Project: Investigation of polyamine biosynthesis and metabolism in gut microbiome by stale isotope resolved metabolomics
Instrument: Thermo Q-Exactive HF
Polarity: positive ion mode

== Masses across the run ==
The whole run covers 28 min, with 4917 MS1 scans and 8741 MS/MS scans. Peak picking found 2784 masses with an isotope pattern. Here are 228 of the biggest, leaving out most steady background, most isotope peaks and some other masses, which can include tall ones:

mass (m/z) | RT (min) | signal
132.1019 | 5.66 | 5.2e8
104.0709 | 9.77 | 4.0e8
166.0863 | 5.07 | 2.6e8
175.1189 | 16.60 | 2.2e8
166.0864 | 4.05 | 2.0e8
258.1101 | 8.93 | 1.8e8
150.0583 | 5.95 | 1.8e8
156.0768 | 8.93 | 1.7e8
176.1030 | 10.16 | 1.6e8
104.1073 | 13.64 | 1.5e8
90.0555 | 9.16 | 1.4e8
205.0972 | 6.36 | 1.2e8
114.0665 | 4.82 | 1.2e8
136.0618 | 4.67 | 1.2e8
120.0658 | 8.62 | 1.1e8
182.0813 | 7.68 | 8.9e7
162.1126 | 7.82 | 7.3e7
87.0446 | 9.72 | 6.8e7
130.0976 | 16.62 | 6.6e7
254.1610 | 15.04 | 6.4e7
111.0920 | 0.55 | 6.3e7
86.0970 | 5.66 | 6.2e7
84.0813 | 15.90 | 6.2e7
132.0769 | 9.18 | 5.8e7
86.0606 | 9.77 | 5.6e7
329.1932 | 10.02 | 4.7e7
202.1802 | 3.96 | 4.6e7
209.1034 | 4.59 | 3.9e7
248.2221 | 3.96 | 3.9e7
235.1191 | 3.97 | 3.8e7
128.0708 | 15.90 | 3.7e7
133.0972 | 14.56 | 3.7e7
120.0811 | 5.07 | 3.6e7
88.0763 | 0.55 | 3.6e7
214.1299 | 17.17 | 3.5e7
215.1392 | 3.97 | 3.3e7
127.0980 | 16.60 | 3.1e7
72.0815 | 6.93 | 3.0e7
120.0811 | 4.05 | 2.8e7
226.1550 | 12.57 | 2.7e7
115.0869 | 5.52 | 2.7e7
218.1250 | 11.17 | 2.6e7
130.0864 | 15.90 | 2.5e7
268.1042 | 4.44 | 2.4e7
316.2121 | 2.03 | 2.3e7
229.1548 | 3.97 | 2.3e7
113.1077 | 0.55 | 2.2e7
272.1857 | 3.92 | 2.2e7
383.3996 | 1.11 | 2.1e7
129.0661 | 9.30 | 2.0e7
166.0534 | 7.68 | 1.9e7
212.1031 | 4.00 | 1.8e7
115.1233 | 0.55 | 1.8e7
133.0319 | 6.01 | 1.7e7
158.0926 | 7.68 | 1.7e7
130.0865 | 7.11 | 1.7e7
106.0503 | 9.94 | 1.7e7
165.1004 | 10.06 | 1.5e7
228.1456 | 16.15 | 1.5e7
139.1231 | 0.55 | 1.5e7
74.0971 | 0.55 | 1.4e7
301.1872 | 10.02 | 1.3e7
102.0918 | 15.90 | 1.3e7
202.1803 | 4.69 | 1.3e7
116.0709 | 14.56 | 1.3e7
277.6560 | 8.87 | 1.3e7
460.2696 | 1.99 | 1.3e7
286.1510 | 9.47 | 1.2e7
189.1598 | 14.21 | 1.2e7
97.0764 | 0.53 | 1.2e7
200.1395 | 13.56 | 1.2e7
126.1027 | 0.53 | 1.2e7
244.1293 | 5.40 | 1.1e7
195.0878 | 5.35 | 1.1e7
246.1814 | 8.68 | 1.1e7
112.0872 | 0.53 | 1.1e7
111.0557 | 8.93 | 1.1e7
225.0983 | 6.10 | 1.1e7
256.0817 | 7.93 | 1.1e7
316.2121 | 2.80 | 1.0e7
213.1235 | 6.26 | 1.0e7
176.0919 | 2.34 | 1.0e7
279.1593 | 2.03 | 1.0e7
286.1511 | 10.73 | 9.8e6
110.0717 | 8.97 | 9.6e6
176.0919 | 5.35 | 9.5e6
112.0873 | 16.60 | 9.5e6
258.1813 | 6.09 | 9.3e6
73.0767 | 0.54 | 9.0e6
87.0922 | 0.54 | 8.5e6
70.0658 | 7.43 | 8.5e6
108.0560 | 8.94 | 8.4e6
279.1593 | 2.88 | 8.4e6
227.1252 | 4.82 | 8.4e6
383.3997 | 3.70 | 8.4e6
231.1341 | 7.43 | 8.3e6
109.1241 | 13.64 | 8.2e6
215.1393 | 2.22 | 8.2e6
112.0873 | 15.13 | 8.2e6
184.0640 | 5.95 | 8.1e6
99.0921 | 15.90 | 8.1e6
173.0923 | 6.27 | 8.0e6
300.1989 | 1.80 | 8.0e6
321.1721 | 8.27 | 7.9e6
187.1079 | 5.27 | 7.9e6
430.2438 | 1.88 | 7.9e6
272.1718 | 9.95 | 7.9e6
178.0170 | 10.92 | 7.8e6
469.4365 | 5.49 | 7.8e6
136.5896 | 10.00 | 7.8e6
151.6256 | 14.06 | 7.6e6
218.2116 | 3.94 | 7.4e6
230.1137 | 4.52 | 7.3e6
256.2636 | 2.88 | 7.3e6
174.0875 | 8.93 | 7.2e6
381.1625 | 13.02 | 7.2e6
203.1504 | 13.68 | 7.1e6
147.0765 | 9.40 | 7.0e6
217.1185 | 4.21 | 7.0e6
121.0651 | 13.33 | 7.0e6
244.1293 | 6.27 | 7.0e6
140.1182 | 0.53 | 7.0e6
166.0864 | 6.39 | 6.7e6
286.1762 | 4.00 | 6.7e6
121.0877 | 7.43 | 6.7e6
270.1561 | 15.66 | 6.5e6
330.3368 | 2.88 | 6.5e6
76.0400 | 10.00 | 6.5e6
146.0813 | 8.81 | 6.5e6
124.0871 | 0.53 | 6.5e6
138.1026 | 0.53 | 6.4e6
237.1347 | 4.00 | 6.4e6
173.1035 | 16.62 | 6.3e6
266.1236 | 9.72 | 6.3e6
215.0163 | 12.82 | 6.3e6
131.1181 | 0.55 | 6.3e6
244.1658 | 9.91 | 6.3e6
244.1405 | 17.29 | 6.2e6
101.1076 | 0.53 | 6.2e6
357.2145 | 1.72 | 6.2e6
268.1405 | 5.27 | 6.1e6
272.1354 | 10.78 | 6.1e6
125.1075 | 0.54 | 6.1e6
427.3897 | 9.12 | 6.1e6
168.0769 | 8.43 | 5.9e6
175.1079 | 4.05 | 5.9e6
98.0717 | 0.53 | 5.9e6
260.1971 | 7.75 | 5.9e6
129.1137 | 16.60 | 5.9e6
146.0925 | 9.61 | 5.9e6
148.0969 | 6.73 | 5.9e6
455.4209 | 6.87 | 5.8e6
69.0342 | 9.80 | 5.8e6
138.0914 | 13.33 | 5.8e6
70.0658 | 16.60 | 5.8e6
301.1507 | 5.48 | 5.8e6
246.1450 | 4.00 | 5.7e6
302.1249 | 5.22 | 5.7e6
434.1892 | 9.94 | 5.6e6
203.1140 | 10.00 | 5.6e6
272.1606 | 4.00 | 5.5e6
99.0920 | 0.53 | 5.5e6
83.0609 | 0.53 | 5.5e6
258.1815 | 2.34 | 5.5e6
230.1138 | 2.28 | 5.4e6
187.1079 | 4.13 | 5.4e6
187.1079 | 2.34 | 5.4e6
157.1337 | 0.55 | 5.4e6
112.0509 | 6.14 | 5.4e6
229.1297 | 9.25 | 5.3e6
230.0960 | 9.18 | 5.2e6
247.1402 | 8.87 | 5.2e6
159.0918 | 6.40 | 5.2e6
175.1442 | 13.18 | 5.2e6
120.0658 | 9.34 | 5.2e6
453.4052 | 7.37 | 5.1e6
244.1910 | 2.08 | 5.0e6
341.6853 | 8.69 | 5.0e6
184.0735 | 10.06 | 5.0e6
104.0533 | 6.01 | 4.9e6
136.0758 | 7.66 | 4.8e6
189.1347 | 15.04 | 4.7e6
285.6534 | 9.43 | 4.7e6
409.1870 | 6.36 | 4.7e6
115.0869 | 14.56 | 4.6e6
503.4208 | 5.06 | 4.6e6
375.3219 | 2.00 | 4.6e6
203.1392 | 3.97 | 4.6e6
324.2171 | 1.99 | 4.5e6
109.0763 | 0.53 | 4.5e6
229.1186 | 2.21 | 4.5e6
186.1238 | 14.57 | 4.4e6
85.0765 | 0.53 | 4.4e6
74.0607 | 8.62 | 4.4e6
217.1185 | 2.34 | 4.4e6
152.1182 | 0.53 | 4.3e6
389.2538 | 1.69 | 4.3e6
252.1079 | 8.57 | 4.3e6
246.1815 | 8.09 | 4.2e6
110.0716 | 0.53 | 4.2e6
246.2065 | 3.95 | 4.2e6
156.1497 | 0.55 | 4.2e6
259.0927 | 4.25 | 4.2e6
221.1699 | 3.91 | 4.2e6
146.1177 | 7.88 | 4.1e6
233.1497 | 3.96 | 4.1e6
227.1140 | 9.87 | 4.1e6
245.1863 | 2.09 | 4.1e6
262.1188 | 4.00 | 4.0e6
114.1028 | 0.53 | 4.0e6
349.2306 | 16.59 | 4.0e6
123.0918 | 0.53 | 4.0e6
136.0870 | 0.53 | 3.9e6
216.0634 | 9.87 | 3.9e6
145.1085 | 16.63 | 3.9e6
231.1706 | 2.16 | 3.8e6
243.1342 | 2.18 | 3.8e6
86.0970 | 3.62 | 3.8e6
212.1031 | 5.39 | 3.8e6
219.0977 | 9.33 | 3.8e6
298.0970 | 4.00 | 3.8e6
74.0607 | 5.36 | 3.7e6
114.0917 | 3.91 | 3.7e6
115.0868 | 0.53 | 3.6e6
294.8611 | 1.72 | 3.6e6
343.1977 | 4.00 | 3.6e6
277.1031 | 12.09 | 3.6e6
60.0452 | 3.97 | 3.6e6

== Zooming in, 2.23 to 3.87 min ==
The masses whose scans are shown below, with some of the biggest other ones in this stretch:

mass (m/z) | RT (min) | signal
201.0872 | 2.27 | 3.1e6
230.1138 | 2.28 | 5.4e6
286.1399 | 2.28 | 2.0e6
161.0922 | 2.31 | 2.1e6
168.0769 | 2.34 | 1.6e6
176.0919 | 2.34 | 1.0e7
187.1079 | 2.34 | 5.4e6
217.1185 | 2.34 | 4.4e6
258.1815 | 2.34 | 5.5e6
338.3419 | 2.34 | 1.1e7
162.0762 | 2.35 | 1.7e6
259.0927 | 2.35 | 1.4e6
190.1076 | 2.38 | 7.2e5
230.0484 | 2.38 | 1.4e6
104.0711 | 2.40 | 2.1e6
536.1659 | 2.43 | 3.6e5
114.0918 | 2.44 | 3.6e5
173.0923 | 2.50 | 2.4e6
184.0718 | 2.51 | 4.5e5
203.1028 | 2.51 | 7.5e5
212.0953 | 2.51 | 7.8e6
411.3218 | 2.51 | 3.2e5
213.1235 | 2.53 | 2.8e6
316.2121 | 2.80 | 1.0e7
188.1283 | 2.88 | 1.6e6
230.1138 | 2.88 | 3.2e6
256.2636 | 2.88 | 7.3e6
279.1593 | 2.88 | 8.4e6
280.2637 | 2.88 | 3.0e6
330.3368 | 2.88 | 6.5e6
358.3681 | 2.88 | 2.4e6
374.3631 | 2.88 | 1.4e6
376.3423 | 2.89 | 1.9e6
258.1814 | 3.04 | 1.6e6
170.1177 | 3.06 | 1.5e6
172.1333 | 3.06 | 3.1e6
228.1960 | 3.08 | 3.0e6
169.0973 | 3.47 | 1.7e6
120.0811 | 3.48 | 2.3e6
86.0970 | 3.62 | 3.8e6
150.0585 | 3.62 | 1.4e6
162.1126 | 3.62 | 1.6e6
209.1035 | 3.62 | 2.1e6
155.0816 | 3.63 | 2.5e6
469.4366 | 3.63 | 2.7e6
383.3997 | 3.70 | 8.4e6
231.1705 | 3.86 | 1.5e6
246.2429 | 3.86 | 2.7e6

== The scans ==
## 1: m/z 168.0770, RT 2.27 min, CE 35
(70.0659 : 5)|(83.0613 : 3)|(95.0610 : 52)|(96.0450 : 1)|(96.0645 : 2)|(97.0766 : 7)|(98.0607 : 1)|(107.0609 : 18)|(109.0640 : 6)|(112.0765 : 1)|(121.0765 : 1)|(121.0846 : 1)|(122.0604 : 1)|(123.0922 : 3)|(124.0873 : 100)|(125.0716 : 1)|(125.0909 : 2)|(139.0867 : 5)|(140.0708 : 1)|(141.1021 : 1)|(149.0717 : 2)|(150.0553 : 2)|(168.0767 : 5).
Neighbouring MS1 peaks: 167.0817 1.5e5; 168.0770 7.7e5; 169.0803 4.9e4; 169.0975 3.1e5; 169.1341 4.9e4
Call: [M+H]+ of C7H9N3O2: Spinacine, O=C(O)C1Cc2[nH]cnc2CN1, or an isomer much like it.
Assigned peaks:
- 70.0659 C4H8N+ loss of C3H2N2O2
- 95.0610 C5H7N2+ loss of C2H3NO2
- 97.0766 C5H9N2+ loss of C2HNO2
- 107.0609 C6H7N2+ loss of CH3NO2
- 124.0873 C6H10N3+ loss of CO2
- 168.0767 C7H10N3O2+ (precursor)
Candidates for C7H9N3O2 [M+H]+, with the chance of each:
- Spinacine, O=C(O)C1Cc2[nH]cnc2CN1 48%
- none of these 52%

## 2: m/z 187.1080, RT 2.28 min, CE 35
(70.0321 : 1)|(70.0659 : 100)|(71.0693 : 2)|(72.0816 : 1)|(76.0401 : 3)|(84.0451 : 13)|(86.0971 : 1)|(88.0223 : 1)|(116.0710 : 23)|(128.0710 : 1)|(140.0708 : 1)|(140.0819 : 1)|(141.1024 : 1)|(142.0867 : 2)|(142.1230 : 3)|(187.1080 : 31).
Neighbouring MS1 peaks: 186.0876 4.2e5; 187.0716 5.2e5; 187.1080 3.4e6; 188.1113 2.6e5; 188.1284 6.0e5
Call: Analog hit: H-Pro-Val-OH | CC(C)C(NC(=O)C1CCCN1)C(=O)O | [M+H]+ | delta -28.0313 | -C2H4. 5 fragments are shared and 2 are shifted. Formula C8H14N2O3, [M+H]+. The scaffold is a hypothesis.
Assigned peaks:
- 70.0659 C4H8N+
- 72.0816 C4H10N+
- 84.0451 C4H6NO+
- 86.0971 C5H12N+
- 116.0710 C5H10NO2+ loss of C3H5NO
- 141.1024 C7H13N2O+ loss of CH2O2
- 187.1080 C8H15N2O3+ (precursor)

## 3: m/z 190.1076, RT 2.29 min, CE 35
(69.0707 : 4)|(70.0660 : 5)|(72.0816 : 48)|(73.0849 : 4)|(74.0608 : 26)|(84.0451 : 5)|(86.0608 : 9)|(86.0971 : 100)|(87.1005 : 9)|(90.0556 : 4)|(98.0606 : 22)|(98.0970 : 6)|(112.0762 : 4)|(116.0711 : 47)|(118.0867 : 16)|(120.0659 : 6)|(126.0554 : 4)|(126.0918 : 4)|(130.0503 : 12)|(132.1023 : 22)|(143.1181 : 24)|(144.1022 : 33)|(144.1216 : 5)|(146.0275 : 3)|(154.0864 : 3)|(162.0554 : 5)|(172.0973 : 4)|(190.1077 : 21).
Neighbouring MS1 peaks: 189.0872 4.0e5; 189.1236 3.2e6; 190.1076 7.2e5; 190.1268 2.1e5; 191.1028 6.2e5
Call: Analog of Gly-Ile (CCC(C)C(NC(=O)CN)C(=O)O); mass difference +0.9840, +O -HN. 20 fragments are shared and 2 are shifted. So [M+H]+ of C8H15NO4. The scaffold is a hypothesis.
Assigned peaks:
- 69.0707 C5H9+
- 70.0660 C4H8N+
- 72.0816 C4H10N+
- 74.0608 C3H8NO+
- 84.0451 C4H6NO+
- 86.0608 C4H8NO+
- 86.0971 C5H12N+
- 116.0711 C5H10NO2+ loss of C3H6O2
- 118.0867 C5H12NO2+ loss of C3H4O2
- 120.0659 C4H10NO3+ loss of C4H6O
- 126.0918 C7H12NO+ loss of CH2O2 + H2O
- 130.0503 C5H8NO3+ loss of C3H8O
- 132.1023 C6H14NO2+ loss of C2H2O2
- 144.1022 C7H14NO2+ loss of CH2O2
- 172.0973 C8H14NO3+ loss of H2O
- 190.1077 C8H16NO4+ (precursor)

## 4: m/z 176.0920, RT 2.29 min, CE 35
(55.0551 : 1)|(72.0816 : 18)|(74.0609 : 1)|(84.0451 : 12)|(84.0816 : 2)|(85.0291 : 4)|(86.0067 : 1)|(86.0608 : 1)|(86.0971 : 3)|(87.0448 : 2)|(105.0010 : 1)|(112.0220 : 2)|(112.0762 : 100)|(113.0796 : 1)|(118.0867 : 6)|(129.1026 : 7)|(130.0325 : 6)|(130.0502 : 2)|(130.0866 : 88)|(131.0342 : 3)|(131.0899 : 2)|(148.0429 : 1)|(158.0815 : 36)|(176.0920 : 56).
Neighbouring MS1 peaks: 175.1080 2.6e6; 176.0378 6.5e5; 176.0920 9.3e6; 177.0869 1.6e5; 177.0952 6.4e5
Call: Ion formula C7H14NO4+; adduct and structure open.
Assigned peaks:
- 72.0816 C4H10N+
- 84.0451 C4H6NO+ loss of C3H8O3
- 85.0291 C4H5O2+ loss of C3H9NO2
- 112.0762 C6H10NO+ loss of CH2O2 + H2O
- 118.0867 C5H12NO2+ loss of C2H2O2
- 130.0866 C6H12NO2+ loss of CH2O2
- 158.0815 C7H12NO3+ loss of H2O
- 176.0920 C7H14NO4+ (precursor)

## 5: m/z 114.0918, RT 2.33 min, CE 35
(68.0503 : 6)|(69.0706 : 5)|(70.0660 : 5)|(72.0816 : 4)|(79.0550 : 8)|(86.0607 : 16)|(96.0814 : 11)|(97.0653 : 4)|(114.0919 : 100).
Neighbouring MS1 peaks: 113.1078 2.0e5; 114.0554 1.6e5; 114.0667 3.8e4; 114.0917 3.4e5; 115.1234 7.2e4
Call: Ion formula C6H12NO+; adduct and structure open.
Assigned peaks:
- 68.0503 C4H6N+ loss of C2H6O
- 69.0706 C5H9+ loss of CH3NO
- 70.0660 C4H8N+ loss of C2H4O
- 72.0816 C4H10N+ loss of C2H2O
- 79.0550 C6H7+ loss of H2O + NH3
- 86.0607 C4H8NO+ loss of C2H4
- 96.0814 C6H10N+ loss of H2O
- 97.0653 C6H9O+ loss of NH3
- 114.0919 C6H12NO+ (precursor)

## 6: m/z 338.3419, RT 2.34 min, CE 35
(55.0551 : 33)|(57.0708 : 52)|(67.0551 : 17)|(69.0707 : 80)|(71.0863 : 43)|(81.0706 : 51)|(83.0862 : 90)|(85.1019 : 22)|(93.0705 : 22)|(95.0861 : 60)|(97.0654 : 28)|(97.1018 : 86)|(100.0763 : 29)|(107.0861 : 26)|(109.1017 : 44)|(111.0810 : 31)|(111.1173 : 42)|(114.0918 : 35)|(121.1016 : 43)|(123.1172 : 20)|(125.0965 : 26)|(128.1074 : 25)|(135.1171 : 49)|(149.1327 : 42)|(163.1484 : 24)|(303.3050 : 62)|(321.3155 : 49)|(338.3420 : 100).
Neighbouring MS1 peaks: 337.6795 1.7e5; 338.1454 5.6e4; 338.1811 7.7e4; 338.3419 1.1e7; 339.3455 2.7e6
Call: FA 22:1 amide, C22H43NO, [M+H]+ (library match). (fatty acid amide).
Assigned peaks:
- 55.0551 C4H7+
- 57.0708 C4H9+
- 67.0551 C5H7+
- 69.0707 C5H9+
- 71.0863 C5H11+
- 81.0706 C6H9+
- 83.0862 C6H11+
- 85.1019 C6H13+
- 93.0705 C7H9+
- 95.0861 C7H11+
- 97.0654 C6H9O+
- 97.1018 C7H13+
- 100.0763 C5H10NO+
- 107.0861 C8H11+
- 109.1017 C8H13+
- 111.0810 C7H11O+
- 111.1173 C8H15+
- 114.0918 C6H12NO+
- 121.1016 C9H13+
- 123.1172 C9H15+
- 125.0965 C8H13O+
- 128.1074 C7H14NO+
- 135.1171 C10H15+
- 149.1327 C11H17+
- 163.1484 C12H19+
- 303.3050 C22H39+ loss of H2O + NH3
- 321.3155 C22H41O+ loss of NH3
- 338.3420 C22H44NO+ (precursor)

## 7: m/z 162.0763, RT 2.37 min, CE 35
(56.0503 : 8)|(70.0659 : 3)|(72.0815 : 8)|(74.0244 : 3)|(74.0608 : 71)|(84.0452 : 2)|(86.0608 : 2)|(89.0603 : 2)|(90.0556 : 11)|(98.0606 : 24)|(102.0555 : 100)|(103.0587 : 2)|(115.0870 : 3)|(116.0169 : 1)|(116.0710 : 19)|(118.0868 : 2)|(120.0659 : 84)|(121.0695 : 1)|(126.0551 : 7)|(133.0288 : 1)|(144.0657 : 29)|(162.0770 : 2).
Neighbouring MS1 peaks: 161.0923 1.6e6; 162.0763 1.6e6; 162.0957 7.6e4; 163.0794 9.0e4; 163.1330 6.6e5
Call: C6H12NO4+; most likely C6H11NO4 as [M+H]+. No structure assigned. Likely class: Carboxylic acids and derivatives.
Assigned peaks:
- 56.0503 C3H6N+
- 72.0815 C4H10N+ loss of C2H2O4
- 74.0608 C3H8NO+ loss of C3H4O3
- 90.0556 C3H8NO2+ loss of C3H4O2
- 98.0606 C5H8NO+ loss of CH2O2 + H2O
- 102.0555 C4H8NO2+ loss of C2H4O2
- 116.0710 C5H10NO2+ loss of CH2O2
- 120.0659 C4H10NO3+ loss of C2H2O
- 126.0551 C6H8NO2+ loss of 2 H2O
- 144.0657 C6H10NO3+ loss of H2O
- 162.0770 C6H12NO4+ (precursor)
Candidates for C6H11NO4 [M+H]+, with the chance of each:
- N-acetyl-threonine, CC(=O)NC(C(=O)O)C(C)O 17%
- none of these 83%

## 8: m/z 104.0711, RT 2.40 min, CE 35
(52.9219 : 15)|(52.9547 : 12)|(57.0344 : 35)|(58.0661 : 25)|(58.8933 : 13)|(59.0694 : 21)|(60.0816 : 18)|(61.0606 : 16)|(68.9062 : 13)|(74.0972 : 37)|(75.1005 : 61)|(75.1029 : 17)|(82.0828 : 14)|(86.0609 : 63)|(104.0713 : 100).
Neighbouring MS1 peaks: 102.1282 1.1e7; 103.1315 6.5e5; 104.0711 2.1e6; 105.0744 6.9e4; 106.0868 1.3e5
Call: Ion formula C4H10NO2+; adduct and structure open. Possibly formed in the source.

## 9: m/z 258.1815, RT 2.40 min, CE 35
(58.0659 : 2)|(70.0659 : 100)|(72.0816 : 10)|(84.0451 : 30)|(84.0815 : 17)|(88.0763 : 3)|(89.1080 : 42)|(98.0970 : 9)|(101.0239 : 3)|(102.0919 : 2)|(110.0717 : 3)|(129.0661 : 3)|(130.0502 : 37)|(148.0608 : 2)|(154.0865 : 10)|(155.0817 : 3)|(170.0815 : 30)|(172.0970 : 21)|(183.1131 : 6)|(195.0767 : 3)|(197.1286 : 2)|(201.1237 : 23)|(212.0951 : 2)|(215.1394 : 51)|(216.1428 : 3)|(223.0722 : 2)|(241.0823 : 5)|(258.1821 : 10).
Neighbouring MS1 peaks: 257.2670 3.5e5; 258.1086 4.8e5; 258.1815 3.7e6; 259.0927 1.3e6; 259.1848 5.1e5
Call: Ion formula probably C12H24N3O3+.
Assigned peaks:
- 70.0659 C4H8N+
- 72.0816 C4H10N+
- 84.0451 C4H6NO+
- 84.0815 C5H10N+
- 89.1080 C4H13N2+
- 98.0970 C6H12N+
- 130.0502 C5H8NO3+
- 154.0865 C8H12NO2+
- 170.0815 C8H12NO3+ loss of C4H12N2
- 172.0970 C8H14NO3+ loss of C4H10N2
- 183.1131 C9H15N2O2+ loss of C3H9NO
- 201.1237 C9H17N2O3+ loss of C3H7N
- 215.1394 C10H19N2O3+ loss of C2H5N
- 258.1821 C12H24N3O3+ (precursor)

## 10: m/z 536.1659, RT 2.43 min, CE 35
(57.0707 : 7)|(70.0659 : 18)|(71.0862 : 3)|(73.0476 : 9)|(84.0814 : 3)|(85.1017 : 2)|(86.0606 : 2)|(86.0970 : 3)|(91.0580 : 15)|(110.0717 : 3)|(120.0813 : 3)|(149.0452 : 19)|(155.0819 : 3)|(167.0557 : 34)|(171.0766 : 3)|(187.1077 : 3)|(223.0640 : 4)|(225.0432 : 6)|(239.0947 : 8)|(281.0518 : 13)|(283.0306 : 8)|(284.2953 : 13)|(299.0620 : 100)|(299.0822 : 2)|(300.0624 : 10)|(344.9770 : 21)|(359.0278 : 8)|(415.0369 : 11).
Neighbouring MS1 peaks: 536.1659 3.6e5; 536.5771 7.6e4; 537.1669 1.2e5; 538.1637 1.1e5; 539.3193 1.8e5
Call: Low-mass fragments fit 149.0452 C5H9O5+, 70.0659 C4H8N+.

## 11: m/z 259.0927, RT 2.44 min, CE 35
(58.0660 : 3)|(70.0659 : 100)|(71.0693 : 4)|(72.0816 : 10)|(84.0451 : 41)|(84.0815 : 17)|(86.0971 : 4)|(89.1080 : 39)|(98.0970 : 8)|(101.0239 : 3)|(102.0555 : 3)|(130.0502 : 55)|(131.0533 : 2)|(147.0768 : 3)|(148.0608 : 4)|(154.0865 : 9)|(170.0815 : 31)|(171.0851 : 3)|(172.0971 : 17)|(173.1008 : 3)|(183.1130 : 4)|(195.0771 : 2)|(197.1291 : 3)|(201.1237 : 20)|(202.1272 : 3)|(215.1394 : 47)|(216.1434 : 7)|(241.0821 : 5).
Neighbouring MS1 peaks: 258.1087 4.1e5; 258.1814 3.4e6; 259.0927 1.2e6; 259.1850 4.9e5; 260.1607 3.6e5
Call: Ion formula probably C10H15N2O6+.
Assigned peaks:
- 70.0659 C4H8N+
- 72.0816 C4H10N+
- 84.0451 C4H6NO+
- 84.0815 C5H10N+
- 98.0970 C6H12N+
- 130.0502 C5H8NO3+
- 154.0865 C8H12NO2+
- 170.0815 C8H12NO3+ loss of C2H3NO3
- 172.0971 C8H14NO3+ loss of C2HNO3
- 241.0821 C10H13N2O5+ loss of H2O

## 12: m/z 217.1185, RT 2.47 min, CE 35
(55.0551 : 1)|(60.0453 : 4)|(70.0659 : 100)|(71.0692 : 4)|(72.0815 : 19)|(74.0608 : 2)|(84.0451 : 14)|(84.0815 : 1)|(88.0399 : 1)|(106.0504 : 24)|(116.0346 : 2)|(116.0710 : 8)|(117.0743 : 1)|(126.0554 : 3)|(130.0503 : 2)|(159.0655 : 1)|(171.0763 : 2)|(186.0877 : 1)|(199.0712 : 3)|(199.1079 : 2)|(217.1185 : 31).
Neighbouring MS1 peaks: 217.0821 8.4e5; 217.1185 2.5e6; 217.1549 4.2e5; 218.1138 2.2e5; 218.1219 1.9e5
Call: Tentatively prolylthreonine, CC(O)C(NC(=O)C1CCCN1)C(=O)O or a related isomer (C9H16N2O4, [M+H]+).
Assigned peaks:
- 60.0453 C2H6NO+
- 70.0659 C4H8N+
- 72.0815 C4H10N+
- 84.0451 C4H6NO+
- 106.0504 C3H8NO3+
- 116.0710 C5H10NO2+
- 217.1185 C9H17N2O4+ (precursor)

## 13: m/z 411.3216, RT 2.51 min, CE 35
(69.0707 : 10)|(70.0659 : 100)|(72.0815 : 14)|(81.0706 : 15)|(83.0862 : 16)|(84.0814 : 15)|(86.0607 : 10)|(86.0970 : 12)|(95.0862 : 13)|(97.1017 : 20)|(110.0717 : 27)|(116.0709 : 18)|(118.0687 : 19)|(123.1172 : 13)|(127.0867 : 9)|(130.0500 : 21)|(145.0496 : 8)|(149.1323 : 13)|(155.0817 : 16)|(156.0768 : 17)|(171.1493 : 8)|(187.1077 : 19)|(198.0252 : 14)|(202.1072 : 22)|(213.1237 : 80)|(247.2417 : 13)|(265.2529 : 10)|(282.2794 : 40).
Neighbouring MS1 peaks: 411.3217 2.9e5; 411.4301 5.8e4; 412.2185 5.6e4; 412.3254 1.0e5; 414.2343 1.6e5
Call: Ion formula probably C23H43N2O4+.
Assigned peaks:
- 69.0707 C5H9+
- 70.0659 C4H8N+
- 72.0815 C4H10N+
- 81.0706 C6H9+
- 83.0862 C6H11+
- 84.0814 C5H10N+
- 86.0607 C4H8NO+
- 86.0970 C5H12N+
- 95.0862 C7H11+
- 97.1017 C7H13+
- 116.0709 C5H10NO2+
- 123.1172 C9H15+
- 127.0867 C6H11N2O+
- 130.0500 C5H8NO3+
- 145.0496 C6H9O4+
- 149.1323 C11H17+
- 155.0817 C7H11N2O2+
- 171.1493 C9H19N2O+
- 187.1077 C8H15N2O3+
- 202.1072 C9H16NO4+
- 213.1237 C10H17N2O3+
- 265.2529 C18H33O+
- 282.2794 C18H36NO+

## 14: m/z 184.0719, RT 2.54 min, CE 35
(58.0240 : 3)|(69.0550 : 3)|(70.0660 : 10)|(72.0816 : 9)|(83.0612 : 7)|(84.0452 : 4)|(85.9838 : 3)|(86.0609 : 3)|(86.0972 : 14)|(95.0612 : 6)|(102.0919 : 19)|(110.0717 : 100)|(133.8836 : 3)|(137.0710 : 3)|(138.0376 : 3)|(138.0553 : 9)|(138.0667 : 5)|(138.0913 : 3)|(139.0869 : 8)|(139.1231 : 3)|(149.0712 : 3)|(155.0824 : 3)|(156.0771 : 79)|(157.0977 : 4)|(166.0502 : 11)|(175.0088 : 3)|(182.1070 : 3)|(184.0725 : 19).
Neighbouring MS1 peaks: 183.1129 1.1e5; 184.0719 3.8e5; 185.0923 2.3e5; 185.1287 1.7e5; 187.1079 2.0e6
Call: Tentatively 2-formamido-3-(1H-imidazol-5-yl)propanoic acid, O=CNC(Cc1cnc[nH]1)C(=O)O or a related isomer (C7H9N3O3, [M+H]+). Likely class: Carboxylic acids and derivatives.
Assigned peaks:
- 70.0660 C4H8N+
- 72.0816 C4H10N+
- 83.0612 C4H7N2+
- 84.0452 C4H6NO+
- 95.0612 C5H7N2+ loss of C2H3NO3
- 110.0717 C5H8N3+ loss of C2H2O3
- 138.0667 C6H8N3O+ loss of CH2O2
- 156.0771 C6H10N3O2+ loss of CO
- 184.0725 C7H10N3O3+ (precursor)
Candidates for C7H9N3O3 [M+H]+, with the chance of each:
- 2-formamido-3-(1H-imidazol-5-yl)propanoic acid, O=CNC(Cc1cnc[nH]1)C(=O)O 40%
- none of these 60%

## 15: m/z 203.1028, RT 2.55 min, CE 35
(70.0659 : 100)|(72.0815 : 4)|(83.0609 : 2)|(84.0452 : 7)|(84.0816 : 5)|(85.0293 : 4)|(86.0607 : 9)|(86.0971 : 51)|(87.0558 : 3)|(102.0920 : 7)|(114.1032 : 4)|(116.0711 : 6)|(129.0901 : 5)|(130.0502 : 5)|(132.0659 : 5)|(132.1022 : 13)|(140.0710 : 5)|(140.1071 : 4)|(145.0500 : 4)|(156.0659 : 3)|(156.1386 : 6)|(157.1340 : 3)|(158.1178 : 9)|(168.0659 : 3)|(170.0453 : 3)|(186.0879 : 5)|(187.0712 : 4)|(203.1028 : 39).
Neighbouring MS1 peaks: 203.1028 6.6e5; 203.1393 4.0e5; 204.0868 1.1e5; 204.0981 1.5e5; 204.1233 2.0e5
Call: C8H15N2O4+; most likely C8H14N2O4 as [M+H]+. No structure assigned. Likely class: Carboxylic acids and derivatives.
Assigned peaks:
- 70.0659 C4H8N+
- 84.0452 C4H6NO+
- 84.0816 C5H10N+
- 85.0293 C4H5O2+
- 86.0607 C4H8NO+
- 86.0971 C5H12N+
- 102.0920 C5H12NO+
- 116.0711 C5H10NO2+ loss of C3H5NO2
- 130.0502 C5H8NO3+ loss of C3H7NO
- 132.0659 C5H10NO3+ loss of C3H5NO
- 132.1022 C6H14NO2+ loss of C2HNO2
- 140.0710 C7H10NO2+ loss of CH5NO2
- 203.1028 C8H15N2O4+ (precursor)

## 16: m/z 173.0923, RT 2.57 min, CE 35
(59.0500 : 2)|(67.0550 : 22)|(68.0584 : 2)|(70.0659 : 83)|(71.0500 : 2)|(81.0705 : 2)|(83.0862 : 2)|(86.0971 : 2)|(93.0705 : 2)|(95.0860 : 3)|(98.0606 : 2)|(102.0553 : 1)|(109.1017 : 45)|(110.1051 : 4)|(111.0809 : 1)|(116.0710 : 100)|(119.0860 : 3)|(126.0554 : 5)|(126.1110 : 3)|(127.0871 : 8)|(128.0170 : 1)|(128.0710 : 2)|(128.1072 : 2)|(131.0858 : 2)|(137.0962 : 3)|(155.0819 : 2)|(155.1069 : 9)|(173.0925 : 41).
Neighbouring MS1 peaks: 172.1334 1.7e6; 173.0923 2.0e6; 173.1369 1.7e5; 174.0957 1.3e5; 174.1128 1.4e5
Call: Tentatively Glycyl-L-proline, NCC(=O)N1CCCC1C(=O)O or a related isomer (C7H12N2O3, [M+H]+). Likely class: Carboxylic acids and derivatives.
Assigned peaks:
- 67.0550 C5H7+
- 70.0659 C4H8N+
- 116.0710 C5H10NO2+ loss of C2H3NO
- 126.0554 C6H8NO2+ loss of CH5NO
- 127.0871 C6H11N2O+ loss of CH2O2
- 173.0925 C7H13N2O3+ (precursor)

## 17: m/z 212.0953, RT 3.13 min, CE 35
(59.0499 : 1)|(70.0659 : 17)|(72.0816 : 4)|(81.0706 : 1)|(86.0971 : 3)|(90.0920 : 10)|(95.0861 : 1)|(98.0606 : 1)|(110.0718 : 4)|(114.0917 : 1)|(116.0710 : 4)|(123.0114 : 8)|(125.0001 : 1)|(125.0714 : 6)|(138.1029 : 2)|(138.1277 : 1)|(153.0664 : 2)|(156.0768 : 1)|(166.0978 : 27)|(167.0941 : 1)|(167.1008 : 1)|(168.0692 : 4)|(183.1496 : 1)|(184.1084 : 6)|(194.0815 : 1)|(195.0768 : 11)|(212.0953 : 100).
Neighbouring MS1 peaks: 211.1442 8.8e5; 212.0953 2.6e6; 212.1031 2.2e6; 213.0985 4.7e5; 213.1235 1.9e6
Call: Ion formula probably C7H18NO4S+.

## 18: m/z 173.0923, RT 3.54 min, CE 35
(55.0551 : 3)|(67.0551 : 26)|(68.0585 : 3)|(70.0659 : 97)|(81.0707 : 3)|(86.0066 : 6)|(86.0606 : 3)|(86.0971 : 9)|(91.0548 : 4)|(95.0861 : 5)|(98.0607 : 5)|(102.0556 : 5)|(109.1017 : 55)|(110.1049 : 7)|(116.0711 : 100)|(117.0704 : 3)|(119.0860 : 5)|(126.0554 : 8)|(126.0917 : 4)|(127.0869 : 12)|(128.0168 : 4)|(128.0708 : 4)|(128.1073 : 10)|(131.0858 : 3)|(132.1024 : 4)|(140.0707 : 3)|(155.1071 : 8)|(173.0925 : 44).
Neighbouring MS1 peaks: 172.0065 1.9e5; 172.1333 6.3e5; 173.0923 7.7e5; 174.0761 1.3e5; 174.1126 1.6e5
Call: Tentatively Glycyl-L-proline, NCC(=O)N1CCCC1C(=O)O or a related isomer (C7H12N2O3, [M+H]+). Likely class: Carboxylic acids and derivatives.
Assigned peaks:
- 67.0551 C5H7+
- 70.0659 C4H8N+
- 86.0971 C5H12N+ loss of C2HNO3
- 98.0607 C5H8NO+ loss of C2H5NO2
- 102.0556 C4H8NO2+ loss of C3H5NO
- 116.0711 C5H10NO2+ loss of C2H3NO
- 126.0554 C6H8NO2+ loss of CH5NO
- 127.0869 C6H11N2O+ loss of CH2O2
- 128.0708 C6H10NO2+ loss of CH3NO
- 173.0925 C7H13N2O3+ (precursor)
Candidates for C7H12N2O3 [M+H]+, with the chance of each:
- Glycyl-L-proline, NCC(=O)N1CCCC1C(=O)O 32%
- none of these 68%

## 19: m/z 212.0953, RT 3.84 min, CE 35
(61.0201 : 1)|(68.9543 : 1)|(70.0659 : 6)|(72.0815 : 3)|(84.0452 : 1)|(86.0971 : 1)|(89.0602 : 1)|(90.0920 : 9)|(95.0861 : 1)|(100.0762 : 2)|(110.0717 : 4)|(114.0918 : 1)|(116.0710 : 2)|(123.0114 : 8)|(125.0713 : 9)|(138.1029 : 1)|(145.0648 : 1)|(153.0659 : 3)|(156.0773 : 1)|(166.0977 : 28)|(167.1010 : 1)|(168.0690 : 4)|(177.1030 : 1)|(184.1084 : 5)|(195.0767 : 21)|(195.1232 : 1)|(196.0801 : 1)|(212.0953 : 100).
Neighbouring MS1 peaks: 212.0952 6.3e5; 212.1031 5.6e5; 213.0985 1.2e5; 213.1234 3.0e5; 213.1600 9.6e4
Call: Ion formula probably C7H18NO4S+. The spectrum may be mixed.

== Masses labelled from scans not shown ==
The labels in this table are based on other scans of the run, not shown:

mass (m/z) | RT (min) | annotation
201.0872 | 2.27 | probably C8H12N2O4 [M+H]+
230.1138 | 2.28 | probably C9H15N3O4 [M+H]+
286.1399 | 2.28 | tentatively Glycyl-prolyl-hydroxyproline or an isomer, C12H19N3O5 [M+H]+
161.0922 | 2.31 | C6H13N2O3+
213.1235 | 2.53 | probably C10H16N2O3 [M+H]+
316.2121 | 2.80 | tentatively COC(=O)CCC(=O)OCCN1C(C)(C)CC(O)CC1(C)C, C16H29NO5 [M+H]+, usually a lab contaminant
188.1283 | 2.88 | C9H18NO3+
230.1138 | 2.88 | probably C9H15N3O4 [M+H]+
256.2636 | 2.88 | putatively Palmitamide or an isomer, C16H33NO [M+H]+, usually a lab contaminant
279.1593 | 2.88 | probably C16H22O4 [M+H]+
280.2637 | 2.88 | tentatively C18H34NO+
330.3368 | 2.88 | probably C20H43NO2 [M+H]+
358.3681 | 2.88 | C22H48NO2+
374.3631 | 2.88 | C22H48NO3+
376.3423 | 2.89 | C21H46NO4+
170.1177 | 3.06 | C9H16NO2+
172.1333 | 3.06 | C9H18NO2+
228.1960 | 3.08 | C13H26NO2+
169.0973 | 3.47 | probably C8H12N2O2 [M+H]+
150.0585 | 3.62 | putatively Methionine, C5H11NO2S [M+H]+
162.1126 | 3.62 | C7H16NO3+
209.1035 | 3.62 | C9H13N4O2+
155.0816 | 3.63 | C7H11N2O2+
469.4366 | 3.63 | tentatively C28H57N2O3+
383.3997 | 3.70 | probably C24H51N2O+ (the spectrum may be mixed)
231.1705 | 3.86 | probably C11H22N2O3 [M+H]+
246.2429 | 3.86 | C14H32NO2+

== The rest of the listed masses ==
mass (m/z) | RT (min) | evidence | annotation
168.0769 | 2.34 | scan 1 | Spinacine or an isomer, C7H9N3O2 [M+H]+
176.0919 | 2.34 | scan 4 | C7H14NO4+
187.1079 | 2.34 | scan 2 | probably C8H14N2O3 [M+H]+
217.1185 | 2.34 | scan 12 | tentatively prolylthreonine or an isomer, C9H16N2O4 [M+H]+
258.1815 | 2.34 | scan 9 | tentatively C12H24N3O3+
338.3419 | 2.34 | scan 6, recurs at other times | putatively FA 22:1 amide, C22H43NO [M+H]+, usually a lab contaminant (perhaps background, or a peak's tail)
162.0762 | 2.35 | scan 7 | probably C6H11NO4 [M+H]+
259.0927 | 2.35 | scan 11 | tentatively C10H15N2O6+
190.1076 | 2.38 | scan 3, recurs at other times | probably C8H15NO4 [M+H]+ (perhaps background, or a peak's tail)
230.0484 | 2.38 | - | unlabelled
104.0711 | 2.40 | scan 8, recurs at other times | probably C4H10NO2+ (perhaps background, or a peak's tail)
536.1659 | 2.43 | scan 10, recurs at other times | unlabelled (perhaps background, or a peak's tail)
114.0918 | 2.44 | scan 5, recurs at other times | C6H12NO+ (perhaps background, or a peak's tail)
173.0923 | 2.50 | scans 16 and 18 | tentatively Glycyl-L-proline or an isomer, C7H12N2O3 [M+H]+
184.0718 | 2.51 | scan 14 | tentatively 2-formamido-3-(1H-imidazol-5-yl)propanoic acid or an isomer, C7H9N3O3 [M+H]+
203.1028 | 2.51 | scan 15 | probably C8H14N2O4 [M+H]+
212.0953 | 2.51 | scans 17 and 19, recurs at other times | tentatively C7H18NO4S+ (perhaps background, or a peak's tail)
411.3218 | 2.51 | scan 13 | tentatively C23H43N2O4+
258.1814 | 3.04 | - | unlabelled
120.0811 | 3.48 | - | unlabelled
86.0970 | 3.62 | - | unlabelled